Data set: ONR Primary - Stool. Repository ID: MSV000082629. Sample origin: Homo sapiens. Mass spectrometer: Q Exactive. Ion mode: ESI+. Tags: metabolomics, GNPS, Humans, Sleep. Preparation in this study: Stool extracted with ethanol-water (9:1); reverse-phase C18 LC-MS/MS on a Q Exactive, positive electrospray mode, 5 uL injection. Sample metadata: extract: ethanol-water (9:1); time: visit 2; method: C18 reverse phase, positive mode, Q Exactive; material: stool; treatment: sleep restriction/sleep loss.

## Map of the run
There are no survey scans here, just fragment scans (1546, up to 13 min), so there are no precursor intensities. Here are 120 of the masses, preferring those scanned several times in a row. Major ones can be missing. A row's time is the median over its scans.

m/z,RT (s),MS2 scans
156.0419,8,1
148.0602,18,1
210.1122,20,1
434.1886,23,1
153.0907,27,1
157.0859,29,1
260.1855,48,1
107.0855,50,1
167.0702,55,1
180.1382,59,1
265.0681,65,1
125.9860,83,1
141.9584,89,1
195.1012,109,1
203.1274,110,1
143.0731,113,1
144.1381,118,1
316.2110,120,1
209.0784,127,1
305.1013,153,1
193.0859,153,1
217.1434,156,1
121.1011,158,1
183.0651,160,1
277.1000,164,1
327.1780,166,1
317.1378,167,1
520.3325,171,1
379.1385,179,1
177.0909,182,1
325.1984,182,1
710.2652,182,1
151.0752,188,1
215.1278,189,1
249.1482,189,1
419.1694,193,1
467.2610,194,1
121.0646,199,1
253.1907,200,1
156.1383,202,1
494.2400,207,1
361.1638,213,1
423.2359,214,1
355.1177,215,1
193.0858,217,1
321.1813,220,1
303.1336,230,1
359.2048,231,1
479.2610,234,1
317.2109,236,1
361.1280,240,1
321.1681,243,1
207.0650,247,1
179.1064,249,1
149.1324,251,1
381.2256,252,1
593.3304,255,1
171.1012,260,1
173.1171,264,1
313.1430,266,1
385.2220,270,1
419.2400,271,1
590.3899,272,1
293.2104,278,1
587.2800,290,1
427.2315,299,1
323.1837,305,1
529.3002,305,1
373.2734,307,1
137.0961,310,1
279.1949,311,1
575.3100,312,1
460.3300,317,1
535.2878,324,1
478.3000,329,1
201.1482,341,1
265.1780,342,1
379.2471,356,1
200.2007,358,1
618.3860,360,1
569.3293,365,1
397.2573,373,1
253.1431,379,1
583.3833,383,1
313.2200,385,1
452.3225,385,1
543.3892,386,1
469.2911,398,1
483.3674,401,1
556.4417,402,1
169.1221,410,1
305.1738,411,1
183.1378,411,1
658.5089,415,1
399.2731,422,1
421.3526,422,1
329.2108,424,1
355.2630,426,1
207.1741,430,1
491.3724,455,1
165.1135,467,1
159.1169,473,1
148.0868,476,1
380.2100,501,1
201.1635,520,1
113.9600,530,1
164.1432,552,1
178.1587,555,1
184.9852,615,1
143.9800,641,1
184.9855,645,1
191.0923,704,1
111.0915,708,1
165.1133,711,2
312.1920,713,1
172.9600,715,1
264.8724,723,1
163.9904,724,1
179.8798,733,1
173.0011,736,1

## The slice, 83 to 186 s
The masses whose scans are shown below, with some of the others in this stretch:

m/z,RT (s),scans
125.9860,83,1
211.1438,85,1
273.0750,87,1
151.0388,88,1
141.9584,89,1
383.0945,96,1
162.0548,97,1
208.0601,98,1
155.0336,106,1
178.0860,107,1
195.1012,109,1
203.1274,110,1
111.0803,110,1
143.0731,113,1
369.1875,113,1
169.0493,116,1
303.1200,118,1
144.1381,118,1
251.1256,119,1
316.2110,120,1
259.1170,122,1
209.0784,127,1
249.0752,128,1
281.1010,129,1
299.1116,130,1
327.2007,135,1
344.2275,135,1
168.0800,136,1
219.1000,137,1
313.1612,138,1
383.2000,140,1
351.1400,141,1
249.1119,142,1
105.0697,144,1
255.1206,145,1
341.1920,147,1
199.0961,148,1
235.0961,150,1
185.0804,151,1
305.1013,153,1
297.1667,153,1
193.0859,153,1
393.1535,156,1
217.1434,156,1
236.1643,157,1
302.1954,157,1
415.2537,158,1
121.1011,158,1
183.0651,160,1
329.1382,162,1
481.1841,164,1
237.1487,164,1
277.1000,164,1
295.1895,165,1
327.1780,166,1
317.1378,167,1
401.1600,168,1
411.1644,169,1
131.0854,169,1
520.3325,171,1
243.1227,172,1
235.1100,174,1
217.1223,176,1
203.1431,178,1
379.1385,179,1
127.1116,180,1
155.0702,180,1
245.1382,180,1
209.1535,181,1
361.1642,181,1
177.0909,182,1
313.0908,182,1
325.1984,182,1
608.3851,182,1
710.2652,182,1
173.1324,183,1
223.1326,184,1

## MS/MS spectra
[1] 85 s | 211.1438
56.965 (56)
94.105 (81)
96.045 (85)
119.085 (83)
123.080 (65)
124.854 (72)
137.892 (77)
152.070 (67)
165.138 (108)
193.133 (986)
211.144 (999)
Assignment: Ion C11H19N2O2+, likely [M+H]+ of C11H18N2O2; structure open.
Assigned peaks:
96.045 C5H6NO+
119.085 C9H11+ (loss of C2H8N2O2)
123.080 C8H11O+ (loss of C3H8N2O)
152.070 C8H10NO2+ (loss of C3H9N)
165.138 C10H17N2+ (loss of CH2O2)
193.133 C11H17N2O+ (loss of H2O)
211.144 precursor

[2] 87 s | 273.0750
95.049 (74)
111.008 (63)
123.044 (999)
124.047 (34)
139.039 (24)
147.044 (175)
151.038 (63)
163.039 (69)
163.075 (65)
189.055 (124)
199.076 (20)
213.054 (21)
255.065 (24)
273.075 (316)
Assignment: Level 3: related to the [M+H]+ ion of Melilitocarpan B, COc1ccc2c(c1O)OCC1c3ccc(O)cc3OC21, with -CH2 (-14.0157 Da). (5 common, 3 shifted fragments) Formula C15H12O5, [M+H]+. Treat the relationship as a lead only.
Assigned peaks:
95.049 C6H7O+
123.044 C7H7O2+
139.039 C7H7O3+
147.044 C9H7O2+
163.039 C9H7O3+
213.054 C13H9O3+ (loss of C2H4O2)
255.065 C15H11O4+ (loss of H2O)
273.075 precursor

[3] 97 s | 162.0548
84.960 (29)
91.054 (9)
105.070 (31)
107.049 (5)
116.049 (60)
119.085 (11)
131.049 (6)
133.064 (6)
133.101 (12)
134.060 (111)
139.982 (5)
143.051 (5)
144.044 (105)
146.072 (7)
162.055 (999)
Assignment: Ion C9H8NO2+, likely [M+H]+ of C9H7NO2; structure open.
Assigned peaks:
91.054 C7H7+ (loss of C2HNO2)
107.049 C7H7O+ (loss of C2HNO)
116.049 C8H6N+ (loss of CH2O2)
134.060 C8H8NO+ (loss of CO)
144.044 C9H6NO+ (loss of H2O)
162.055 precursor
Chance of each structure for C9H7NO2 [M+H]+:
3-hydroxy-1H-quinolin-2-one, O=c1[nH]c2ccccc2cc1O: 6%
2,8-Quinolinediol, O=c1ccc2cccc(O)c2[nH]1: 6%
quinoline-2,6-diol, Oc1ccc2nc(O)ccc2c1: 6%
2,4-Quinolinediol, Oc1cc(O)c2ccccc2n1: 5%
other: 77%

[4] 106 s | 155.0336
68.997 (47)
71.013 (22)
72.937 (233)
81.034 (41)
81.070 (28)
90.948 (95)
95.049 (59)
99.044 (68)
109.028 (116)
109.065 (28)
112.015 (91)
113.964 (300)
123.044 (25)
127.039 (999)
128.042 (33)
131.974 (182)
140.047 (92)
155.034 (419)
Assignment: Ion C7H7O4+, likely [M+H]+ of C7H6O4; structure open.
Assigned peaks:
68.997 C3HO2+ (loss of C4H6O2)
81.034 C5H5O+ (loss of C2H2O3)
99.044 C5H7O2+ (loss of C2O2)
109.028 C6H5O2+ (loss of CH2O2)
127.039 C6H7O3+ (loss of CO)
155.034 precursor

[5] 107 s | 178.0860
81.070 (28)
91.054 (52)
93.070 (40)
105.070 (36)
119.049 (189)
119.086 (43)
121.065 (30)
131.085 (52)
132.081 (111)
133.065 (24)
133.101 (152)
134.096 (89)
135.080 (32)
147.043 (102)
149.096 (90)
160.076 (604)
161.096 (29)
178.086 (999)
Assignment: Ion C10H12NO2+, likely [M+H]+ of C10H11NO2; structure open.
Assigned peaks:
81.070 C6H9+ (loss of C4H3NO2)
91.054 C7H7+ (loss of C3H5NO2)
93.070 C7H9+ (loss of C3H3NO2)
105.070 C8H9+ (loss of C2H3NO2)
119.049 C8H7O+ (loss of C2H5NO)
119.086 C9H11+ (loss of CHNO2)
121.065 C8H9O+ (loss of C2H3NO)
132.081 C9H10N+ (loss of CH2O2)
133.065 C9H9O+ (loss of CH3NO)
134.096 C9H12N+ (loss of CO2)
135.080 C9H11O+ (loss of HNCO)
147.043 C9H7O2+ (loss of CH5N)
160.076 C10H10NO+ (loss of H2O)
178.086 precursor
Chance of each structure for C10H11NO2 [M+H]+:
CN1CC23CC1C=CC2=CC(=O)O3: 6%
3-(methylaminomethyl)-3H-2-benzofuran-1-one, CNCC1OC(=O)c2ccccc21: 6%
other: 88%

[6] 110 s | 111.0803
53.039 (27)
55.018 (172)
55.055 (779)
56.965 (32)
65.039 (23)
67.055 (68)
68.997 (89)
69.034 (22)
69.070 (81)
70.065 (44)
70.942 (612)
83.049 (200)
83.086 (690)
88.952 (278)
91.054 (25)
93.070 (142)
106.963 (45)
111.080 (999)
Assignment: Composition C7H11O+; not identified further. Possibly formed in the source.
Assigned peaks:
55.018 C3H3O+ (loss of C4H8)
55.055 C4H7+ (loss of C3H4O)
67.055 C5H7+ (loss of C2H4O)
69.070 C5H9+ (loss of C2H2O)
83.049 C5H7O+ (loss of C2H4)
83.086 C6H11+ (loss of CO)
93.070 C7H9+ (loss of H2O)
111.080 precursor

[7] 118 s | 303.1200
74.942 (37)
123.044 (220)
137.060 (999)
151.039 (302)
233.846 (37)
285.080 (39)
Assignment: Small ions: 123.044 C7H7O2+. Candidate ion formulas, none certain: C10H24O8P+, score 0.38.

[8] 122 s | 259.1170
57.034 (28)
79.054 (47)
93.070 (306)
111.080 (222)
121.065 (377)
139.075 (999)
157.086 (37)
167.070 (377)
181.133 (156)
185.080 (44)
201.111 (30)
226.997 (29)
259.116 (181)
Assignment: Ion C12H19O6+, likely [M+H]+ of C12H18O6; structure open.
Assigned peaks:
79.054 C6H7+
93.070 C7H9+
111.080 C7H11O+
121.065 C8H9O+
139.075 C8H11O2+
167.070 C9H11O3+ (loss of C3H8O3)
259.116 precursor

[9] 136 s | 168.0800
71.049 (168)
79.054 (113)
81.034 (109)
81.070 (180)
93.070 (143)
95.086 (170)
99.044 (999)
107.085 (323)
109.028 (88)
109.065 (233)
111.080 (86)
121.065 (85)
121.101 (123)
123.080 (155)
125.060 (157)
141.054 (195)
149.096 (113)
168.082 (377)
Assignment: Small ions: 111.080 C7H11O+, 109.065 C7H9O+, 109.028 C6H5O2+, 95.086 C7H11+, 93.070 C7H9+, 79.054 C6H7+.

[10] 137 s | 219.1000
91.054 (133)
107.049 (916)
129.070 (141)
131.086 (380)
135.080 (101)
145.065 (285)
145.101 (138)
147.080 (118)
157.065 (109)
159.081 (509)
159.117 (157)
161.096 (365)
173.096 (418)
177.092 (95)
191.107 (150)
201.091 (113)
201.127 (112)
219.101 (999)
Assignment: Mass differences fit CO to 191.107, CH2O2 to 173.096, C2H2O3 to 145.101. Small ions: 159.117 C12H15+, 145.101 C11H13+, 131.086 C10H11+, 129.070 C10H9+, 107.049 C7H7O+, 91.054 C7H7+.

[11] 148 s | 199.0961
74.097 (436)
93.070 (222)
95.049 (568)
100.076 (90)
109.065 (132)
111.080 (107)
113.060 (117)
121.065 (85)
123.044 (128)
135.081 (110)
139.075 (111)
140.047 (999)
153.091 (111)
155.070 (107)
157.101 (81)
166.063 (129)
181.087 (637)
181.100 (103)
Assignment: Ion C10H15O4+, likely [M+H]+ of C10H14O4; structure open.
Assigned peaks:
93.070 C7H9+
95.049 C6H7O+
109.065 C7H9O+ (loss of C3H6O3)
111.080 C7H11O+ (loss of C3H4O3)
113.060 C6H9O2+ (loss of C4H6O2)
121.065 C8H9O+ (loss of C2H6O3)
123.044 C7H7O2+ (loss of C3H8O2)
135.081 C9H11O+ (loss of CH2O2 + H2O)
139.075 C8H11O2+ (loss of C2H4O2)
140.047 C7H8O3+•
153.091 C9H13O2+ (loss of CH2O2)
155.070 C8H11O3+ (loss of C2H4O)
166.063 C9H10O3+•
181.087 C10H13O3+ (loss of H2O)

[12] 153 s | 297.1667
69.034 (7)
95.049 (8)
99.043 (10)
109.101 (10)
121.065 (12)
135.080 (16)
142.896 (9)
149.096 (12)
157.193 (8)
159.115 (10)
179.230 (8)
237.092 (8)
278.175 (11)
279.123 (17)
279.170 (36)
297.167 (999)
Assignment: Small ions: 109.101 C8H13+, 95.049 C6H7O+, 69.034 C4H5O+.

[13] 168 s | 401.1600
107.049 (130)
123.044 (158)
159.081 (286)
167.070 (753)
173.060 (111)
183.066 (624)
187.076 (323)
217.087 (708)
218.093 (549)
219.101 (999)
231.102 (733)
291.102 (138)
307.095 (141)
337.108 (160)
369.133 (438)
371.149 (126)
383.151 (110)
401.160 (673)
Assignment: Composition C22H25O7+; not identified further.
Assigned peaks:
107.049 C7H7O+
123.044 C7H7O2+
159.081 C11H11O+
167.070 C9H11O3+
173.060 C11H9O2+
183.066 C9H11O4+
187.076 C12H11O2+
217.087 C13H13O3+
218.093 C13H14O3+•
219.101 C13H15O3+
231.102 C14H15O3+
291.102 C19H15O3+
307.095 C19H15O4+
337.108 C20H17O5+
369.133 C21H21O6+ (loss of CH4O)
371.149 C21H23O6+ (loss of CH2O)
401.160 precursor
Chance of each structure for C22H26O8 [M+H-H2O]+:
COc1cc2c(c(OC)c1O)C1c3c(cc(OC)c(O)c3OC)OCC(C2)C1CO: 7%
syringaresinol, COc1cc(C2OCC3C(c4cc(OC)c(O)c(OC)c4)OCC23)cc(OC)c1O: 5%
other: 88%

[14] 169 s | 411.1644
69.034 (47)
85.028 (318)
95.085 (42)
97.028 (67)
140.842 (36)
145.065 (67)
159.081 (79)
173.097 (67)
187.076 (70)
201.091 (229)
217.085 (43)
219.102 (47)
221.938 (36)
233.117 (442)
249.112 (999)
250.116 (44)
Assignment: Composition C20H27O9+; not identified further.
Assigned peaks:
69.034 C4H5O+
85.028 C4H5O2+
95.085 C7H11+
97.028 C5H5O2+
145.065 C10H9O+
159.081 C11H11O+
173.097 C12H13O+
187.076 C12H11O2+
201.091 C13H13O2+
217.085 C13H13O3+
219.102 C13H15O3+
233.117 C14H17O3+
249.112 C14H17O4+

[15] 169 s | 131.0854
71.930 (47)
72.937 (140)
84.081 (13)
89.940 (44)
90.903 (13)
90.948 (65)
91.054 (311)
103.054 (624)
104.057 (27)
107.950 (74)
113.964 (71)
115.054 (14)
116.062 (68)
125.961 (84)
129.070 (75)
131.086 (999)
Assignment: Composition C10H11+; not identified further.
Assigned peaks:
91.054 C7H7+ (loss of C3H4)
103.054 C8H7+ (loss of C2H4)
116.062 C9H8+•
131.086 precursor

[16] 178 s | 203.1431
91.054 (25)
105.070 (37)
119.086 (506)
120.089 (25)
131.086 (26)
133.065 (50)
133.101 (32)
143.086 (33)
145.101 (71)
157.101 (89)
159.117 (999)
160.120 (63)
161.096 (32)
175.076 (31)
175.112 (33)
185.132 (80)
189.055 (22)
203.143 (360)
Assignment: Composition C14H19O+; not identified further.
Assigned peaks:
119.086 C9H11+ (loss of C5H8O)
133.065 C9H9O+ (loss of C5H10)
145.101 C11H13+ (loss of C3H6O)
157.101 C12H13+ (loss of C2H6O)
159.117 C12H15+ (loss of C2H4O)
185.132 C14H17+ (loss of H2O)
203.143 precursor

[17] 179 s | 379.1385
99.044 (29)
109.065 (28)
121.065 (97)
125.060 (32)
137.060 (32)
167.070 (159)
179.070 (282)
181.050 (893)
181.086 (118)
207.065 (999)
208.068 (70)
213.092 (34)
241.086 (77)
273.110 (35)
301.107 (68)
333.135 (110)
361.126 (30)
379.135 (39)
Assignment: Ion C19H23O8+, likely [M+H]+ of C19H22O8; structure open.
Assigned peaks:
121.065 C8H9O+
167.070 C9H11O3+
179.070 C10H11O3+
181.050 C9H9O4+
181.086 C10H13O3+
207.065 C11H11O4+
241.086 C15H13O3+
301.107 C17H17O5+ (loss of C2H6O3)
379.135 precursor
Chance of each structure for C19H22O8 [M+H]+:
COc1cc(C(=O)C(CO)c2cc(OC)c(O)c(OC)c2)cc(OC)c1O: 16%
COc1cc(C(=O)C(CO)Oc2c(OC)cccc2OC)cc(OC)c1O: 7%
other: 77%

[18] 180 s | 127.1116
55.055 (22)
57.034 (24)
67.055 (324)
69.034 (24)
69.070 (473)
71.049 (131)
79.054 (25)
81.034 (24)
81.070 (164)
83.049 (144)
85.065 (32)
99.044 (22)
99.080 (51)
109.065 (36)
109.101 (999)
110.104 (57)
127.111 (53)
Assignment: Ion C8H15O+, likely [M+H]+ of C8H14O; structure open.
Assigned peaks:
67.055 C5H7+ (loss of C3H8O)
69.070 C5H9+ (loss of C3H6O)
71.049 C4H7O+ (loss of C4H8)
81.070 C6H9+ (loss of C2H6O)
83.049 C5H7O+ (loss of C3H8)
99.080 C6H11O+ (loss of C2H4)
109.101 C8H13+ (loss of H2O)
127.111 precursor

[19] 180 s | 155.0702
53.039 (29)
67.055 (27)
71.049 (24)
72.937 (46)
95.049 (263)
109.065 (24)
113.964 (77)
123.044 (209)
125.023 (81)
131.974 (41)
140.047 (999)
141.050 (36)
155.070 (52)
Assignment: Ion C8H11O3+, likely [M+H]+ of C8H10O3; structure open.
Assigned peaks:
95.049 C6H7O+ (loss of C2H4O2)
123.044 C7H7O2+ (loss of CH4O)
125.023 C6H5O3+ (loss of C2H6)
140.047 C7H8O3+•
155.070 precursor
Chance of each structure for C8H10O3 [M+H]+:
Syringol, COc1cccc(OC)c1O: 49%
2,5-Dimethoxyphenol, COc1ccc(OC)c(O)c1: 5%
other: 46%

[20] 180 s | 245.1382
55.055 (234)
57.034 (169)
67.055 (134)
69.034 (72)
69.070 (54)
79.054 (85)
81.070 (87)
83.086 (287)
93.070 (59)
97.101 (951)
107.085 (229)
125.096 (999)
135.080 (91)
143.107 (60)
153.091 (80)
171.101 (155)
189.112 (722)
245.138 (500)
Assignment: Composition C12H21O5+; not identified further.
Assigned peaks:
55.055 C4H7+
57.034 C3H5O+
67.055 C5H7+
69.034 C4H5O+
69.070 C5H9+
79.054 C6H7+
81.070 C6H9+
83.086 C6H11+
93.070 C7H9+
97.101 C7H13+
107.085 C8H11+
125.096 C8H13O+
135.080 C9H11O+
143.107 C8H15O2+
153.091 C9H13O2+ (loss of C3H8O3)
171.101 C9H15O3+ (loss of C3H6O2)
189.112 C9H17O4+ (loss of C3H4O)
245.138 precursor

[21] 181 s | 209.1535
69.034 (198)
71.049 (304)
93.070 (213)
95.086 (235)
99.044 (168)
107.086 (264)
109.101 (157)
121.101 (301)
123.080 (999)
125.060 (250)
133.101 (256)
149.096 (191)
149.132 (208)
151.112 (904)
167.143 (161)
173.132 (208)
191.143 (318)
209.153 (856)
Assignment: Composition C13H21O2+; not identified further.
Assigned peaks:
69.034 C4H5O+
71.049 C4H7O+
93.070 C7H9+
95.086 C7H11+
99.044 C5H7O2+
107.086 C8H11+
109.101 C8H13+
121.101 C9H13+ (loss of C4H8O2)
123.080 C8H11O+ (loss of C5H10O)
125.060 C7H9O2+ (loss of C6H12)
133.101 C10H13+ (loss of C3H8O2)
149.096 C10H13O+ (loss of C3H8O)
149.132 C11H17+ (loss of C2H4O2)
151.112 C10H15O+ (loss of C3H6O)
167.143 C11H19O+ (loss of C2H2O)
173.132 C13H17+ (loss of 2 H2O)
191.143 C13H19O+ (loss of H2O)
209.153 precursor

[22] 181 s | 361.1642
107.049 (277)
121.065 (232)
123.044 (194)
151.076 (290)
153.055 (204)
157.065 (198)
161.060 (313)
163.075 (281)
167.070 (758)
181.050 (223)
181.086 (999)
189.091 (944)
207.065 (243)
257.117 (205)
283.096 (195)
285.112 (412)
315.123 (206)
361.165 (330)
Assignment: Composition C20H25O6+; not identified further.
Assigned peaks:
107.049 C7H7O+
121.065 C8H9O+
123.044 C7H7O2+
151.076 C9H11O2+
153.055 C8H9O3+
157.065 C11H9O+
161.060 C10H9O2+
163.075 C10H11O2+
167.070 C9H11O3+
181.050 C9H9O4+
181.086 C10H13O3+
189.091 C12H13O2+
207.065 C11H11O4+
257.117 C16H17O3+
283.096 C17H15O4+
285.112 C17H17O4+ (loss of C3H8O2)
315.123 C18H19O5+ (loss of C2H6O)
361.165 precursor

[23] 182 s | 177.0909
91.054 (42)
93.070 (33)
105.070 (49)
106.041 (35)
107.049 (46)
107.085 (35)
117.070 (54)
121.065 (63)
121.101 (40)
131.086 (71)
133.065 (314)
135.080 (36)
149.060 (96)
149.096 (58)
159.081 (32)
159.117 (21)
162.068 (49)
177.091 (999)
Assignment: Composition C11H13O2+; not identified further.
Assigned peaks:
91.054 C7H7+ (loss of C4H6O2)
93.070 C7H9+ (loss of C4H4O2)
105.070 C8H9+ (loss of C3H4O2)
106.041 C7H6O+•
107.049 C7H7O+ (loss of C4H6O)
107.085 C8H11+ (loss of C3H2O2)
117.070 C9H9+ (loss of C2H4O2)
121.065 C8H9O+ (loss of C3H4O)
121.101 C9H13+ (loss of C2O2)
131.086 C10H11+ (loss of CH2O2)
133.065 C9H9O+ (loss of C2H4O)
135.080 C9H11O+ (loss of C2H2O)
149.060 C9H9O2+ (loss of C2H4)
149.096 C10H13O+ (loss of CO)
159.081 C11H11O+ (loss of H2O)
162.068 C10H10O2+•
177.091 precursor

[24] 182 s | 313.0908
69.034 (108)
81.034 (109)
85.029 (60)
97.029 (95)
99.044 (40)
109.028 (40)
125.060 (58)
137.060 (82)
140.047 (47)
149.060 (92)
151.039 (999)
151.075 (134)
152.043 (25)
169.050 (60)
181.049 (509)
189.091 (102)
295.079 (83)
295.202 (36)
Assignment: Composition C14H17O8+; not identified further.
Assigned peaks:
69.034 C4H5O+
81.034 C5H5O+
85.029 C4H5O2+
97.029 C5H5O2+
99.044 C5H7O2+
125.060 C7H9O2+
137.060 C8H9O2+
149.060 C9H9O2+
151.039 C8H7O3+
151.075 C9H11O2+
169.050 C8H9O4+
181.049 C9H9O4+
189.091 C12H13O2+

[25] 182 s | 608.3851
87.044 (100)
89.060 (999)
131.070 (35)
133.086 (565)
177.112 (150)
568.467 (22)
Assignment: [M+NH4]+ of C26H54O14: HO-PEG13-OH, OCCOCCOCCOCCOCCOCCOCCOCCOCCOCCOCCOCCOCCO. Likely class: Organooxygen compounds.
Assigned peaks:
87.044 C4H7O2+
89.060 C4H9O2+ from *CCOCCO
133.086 C6H13O3+ from *CCOCCOCCO
177.112 C8H17O4+ from *CCOCCOCCOCCO
Chance of each structure for C26H54O14 [M+NH4]+:
HO-PEG13-OH, OCCOCCOCCOCCOCCOCCOCCOCCOCCOCCOCCOCCOCCO: 97%
other: 3%

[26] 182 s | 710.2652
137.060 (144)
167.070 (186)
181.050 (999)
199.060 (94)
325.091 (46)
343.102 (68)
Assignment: Ion C33H44NO16+, likely [M+NH4]+ of C33H40O16; structure open.
Assigned peaks:
137.060 C8H9O2+
167.070 C9H11O3+
181.050 C9H9O4+
199.060 C9H11O5+
325.091 C15H17O8+
343.102 C15H19O9+

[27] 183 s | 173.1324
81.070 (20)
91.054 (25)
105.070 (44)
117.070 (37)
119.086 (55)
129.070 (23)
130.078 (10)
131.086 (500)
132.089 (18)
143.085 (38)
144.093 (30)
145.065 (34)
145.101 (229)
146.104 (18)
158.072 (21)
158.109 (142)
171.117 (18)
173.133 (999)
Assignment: Composition C13H17+; not identified further.
Assigned peaks:
81.070 C6H9+ (loss of C7H8)
91.054 C7H7+ (loss of C6H10)
105.070 C8H9+ (loss of C5H8)
117.070 C9H9+ (loss of C4H8)
119.086 C9H11+ (loss of C4H6)
129.070 C10H9+ (loss of C3H8)
131.086 C10H11+ (loss of C3H6)
143.085 C11H11+ (loss of C2H6)
145.101 C11H13+ (loss of C2H4)
158.109 C12H14+•
173.133 precursor

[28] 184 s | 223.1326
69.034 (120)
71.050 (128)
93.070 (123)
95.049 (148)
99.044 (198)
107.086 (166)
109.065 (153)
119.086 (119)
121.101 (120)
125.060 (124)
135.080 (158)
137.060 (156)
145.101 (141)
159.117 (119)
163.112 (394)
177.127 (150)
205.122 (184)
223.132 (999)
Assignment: Composition C13H19O3+; not identified further.
Assigned peaks:
69.034 C4H5O+
71.050 C4H7O+
93.070 C7H9+
95.049 C6H7O+
99.044 C5H7O2+
107.086 C8H11+
109.065 C7H9O+
119.086 C9H11+
121.101 C9H13+
125.060 C7H9O2+ (loss of C6H10O)
135.080 C9H11O+ (loss of C4H8O2)
137.060 C8H9O2+ (loss of C5H10O)
145.101 C11H13+ (loss of C2H6O3)
159.117 C12H15+ (loss of CH2O2 + H2O)
163.112 C11H15O+ (loss of C2H4O2)
177.127 C12H17O+ (loss of CH2O2)
205.122 C13H17O2+ (loss of H2O)
223.132 precursor

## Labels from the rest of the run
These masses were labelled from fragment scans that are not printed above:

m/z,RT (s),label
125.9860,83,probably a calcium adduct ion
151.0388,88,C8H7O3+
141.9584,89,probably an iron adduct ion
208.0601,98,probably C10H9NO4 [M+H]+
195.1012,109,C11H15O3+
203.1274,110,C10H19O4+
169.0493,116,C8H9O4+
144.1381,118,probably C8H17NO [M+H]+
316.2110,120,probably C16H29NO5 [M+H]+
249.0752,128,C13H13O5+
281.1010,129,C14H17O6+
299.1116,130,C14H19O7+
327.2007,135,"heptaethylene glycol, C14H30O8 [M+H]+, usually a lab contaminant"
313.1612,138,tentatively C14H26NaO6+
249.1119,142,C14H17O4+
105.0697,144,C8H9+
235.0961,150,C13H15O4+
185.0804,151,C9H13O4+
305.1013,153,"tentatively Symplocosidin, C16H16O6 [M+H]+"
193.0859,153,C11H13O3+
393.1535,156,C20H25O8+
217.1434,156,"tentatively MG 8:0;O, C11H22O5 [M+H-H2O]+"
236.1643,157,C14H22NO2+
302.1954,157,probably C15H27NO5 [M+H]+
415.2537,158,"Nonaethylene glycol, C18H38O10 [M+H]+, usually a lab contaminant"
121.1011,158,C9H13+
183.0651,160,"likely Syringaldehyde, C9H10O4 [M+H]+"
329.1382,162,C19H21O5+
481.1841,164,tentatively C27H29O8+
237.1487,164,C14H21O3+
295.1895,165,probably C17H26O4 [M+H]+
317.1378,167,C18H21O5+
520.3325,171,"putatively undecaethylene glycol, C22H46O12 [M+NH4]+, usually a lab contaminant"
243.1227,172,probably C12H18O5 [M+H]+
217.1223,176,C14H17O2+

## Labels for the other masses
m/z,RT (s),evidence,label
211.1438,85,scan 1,probably C11H18N2O2 [M+H]+
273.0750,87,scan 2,probably C15H12O5 [M+H]+
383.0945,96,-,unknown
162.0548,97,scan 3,probably C9H7NO2 [M+H]+
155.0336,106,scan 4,probably C7H6O4 [M+H]+
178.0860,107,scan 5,probably C10H11NO2 [M+H]+
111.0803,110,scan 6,C7H11O+
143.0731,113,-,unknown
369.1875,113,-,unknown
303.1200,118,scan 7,unknown
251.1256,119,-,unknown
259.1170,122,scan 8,probably C12H18O6 [M+H]+
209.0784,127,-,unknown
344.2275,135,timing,"probably [M+NH4]+ of the molecule that gives 327.2007 (heptaethylene glycol), usually a lab contaminant"
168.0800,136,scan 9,unknown
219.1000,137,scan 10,unknown
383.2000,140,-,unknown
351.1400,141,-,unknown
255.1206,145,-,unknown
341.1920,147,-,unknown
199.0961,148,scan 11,probably C10H14O4 [M+H]+
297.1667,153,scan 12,unknown
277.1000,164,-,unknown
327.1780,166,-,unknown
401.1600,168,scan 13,C22H25O7+
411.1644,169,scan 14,C20H27O9+
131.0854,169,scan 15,C10H11+
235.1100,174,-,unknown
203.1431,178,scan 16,C14H19O+
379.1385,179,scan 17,probably C19H22O8 [M+H]+
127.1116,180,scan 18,probably C8H14O [M+H]+
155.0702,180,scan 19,probably C8H10O3 [M+H]+
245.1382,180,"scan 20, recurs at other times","C12H21O5+ (perhaps background, or a peak's tail)"
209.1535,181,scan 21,C13H21O2+
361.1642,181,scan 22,C20H25O6+
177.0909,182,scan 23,C11H13O2+
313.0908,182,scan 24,C14H17O8+
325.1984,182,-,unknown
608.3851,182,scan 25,"HO-PEG13-OH, C26H54O14 [M+NH4]+, usually a lab contaminant"
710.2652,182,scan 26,probably C33H40O16 [M+NH4]+
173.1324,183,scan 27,C13H17+
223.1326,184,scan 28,C13H19O3+

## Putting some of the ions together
- At 135 s, 2 masses probably come from one molecule, heptaethylene glycol (C14H30O8), usually a lab contaminant: 327.2007 [M+H]+ and 344.2275 [M+NH4]+.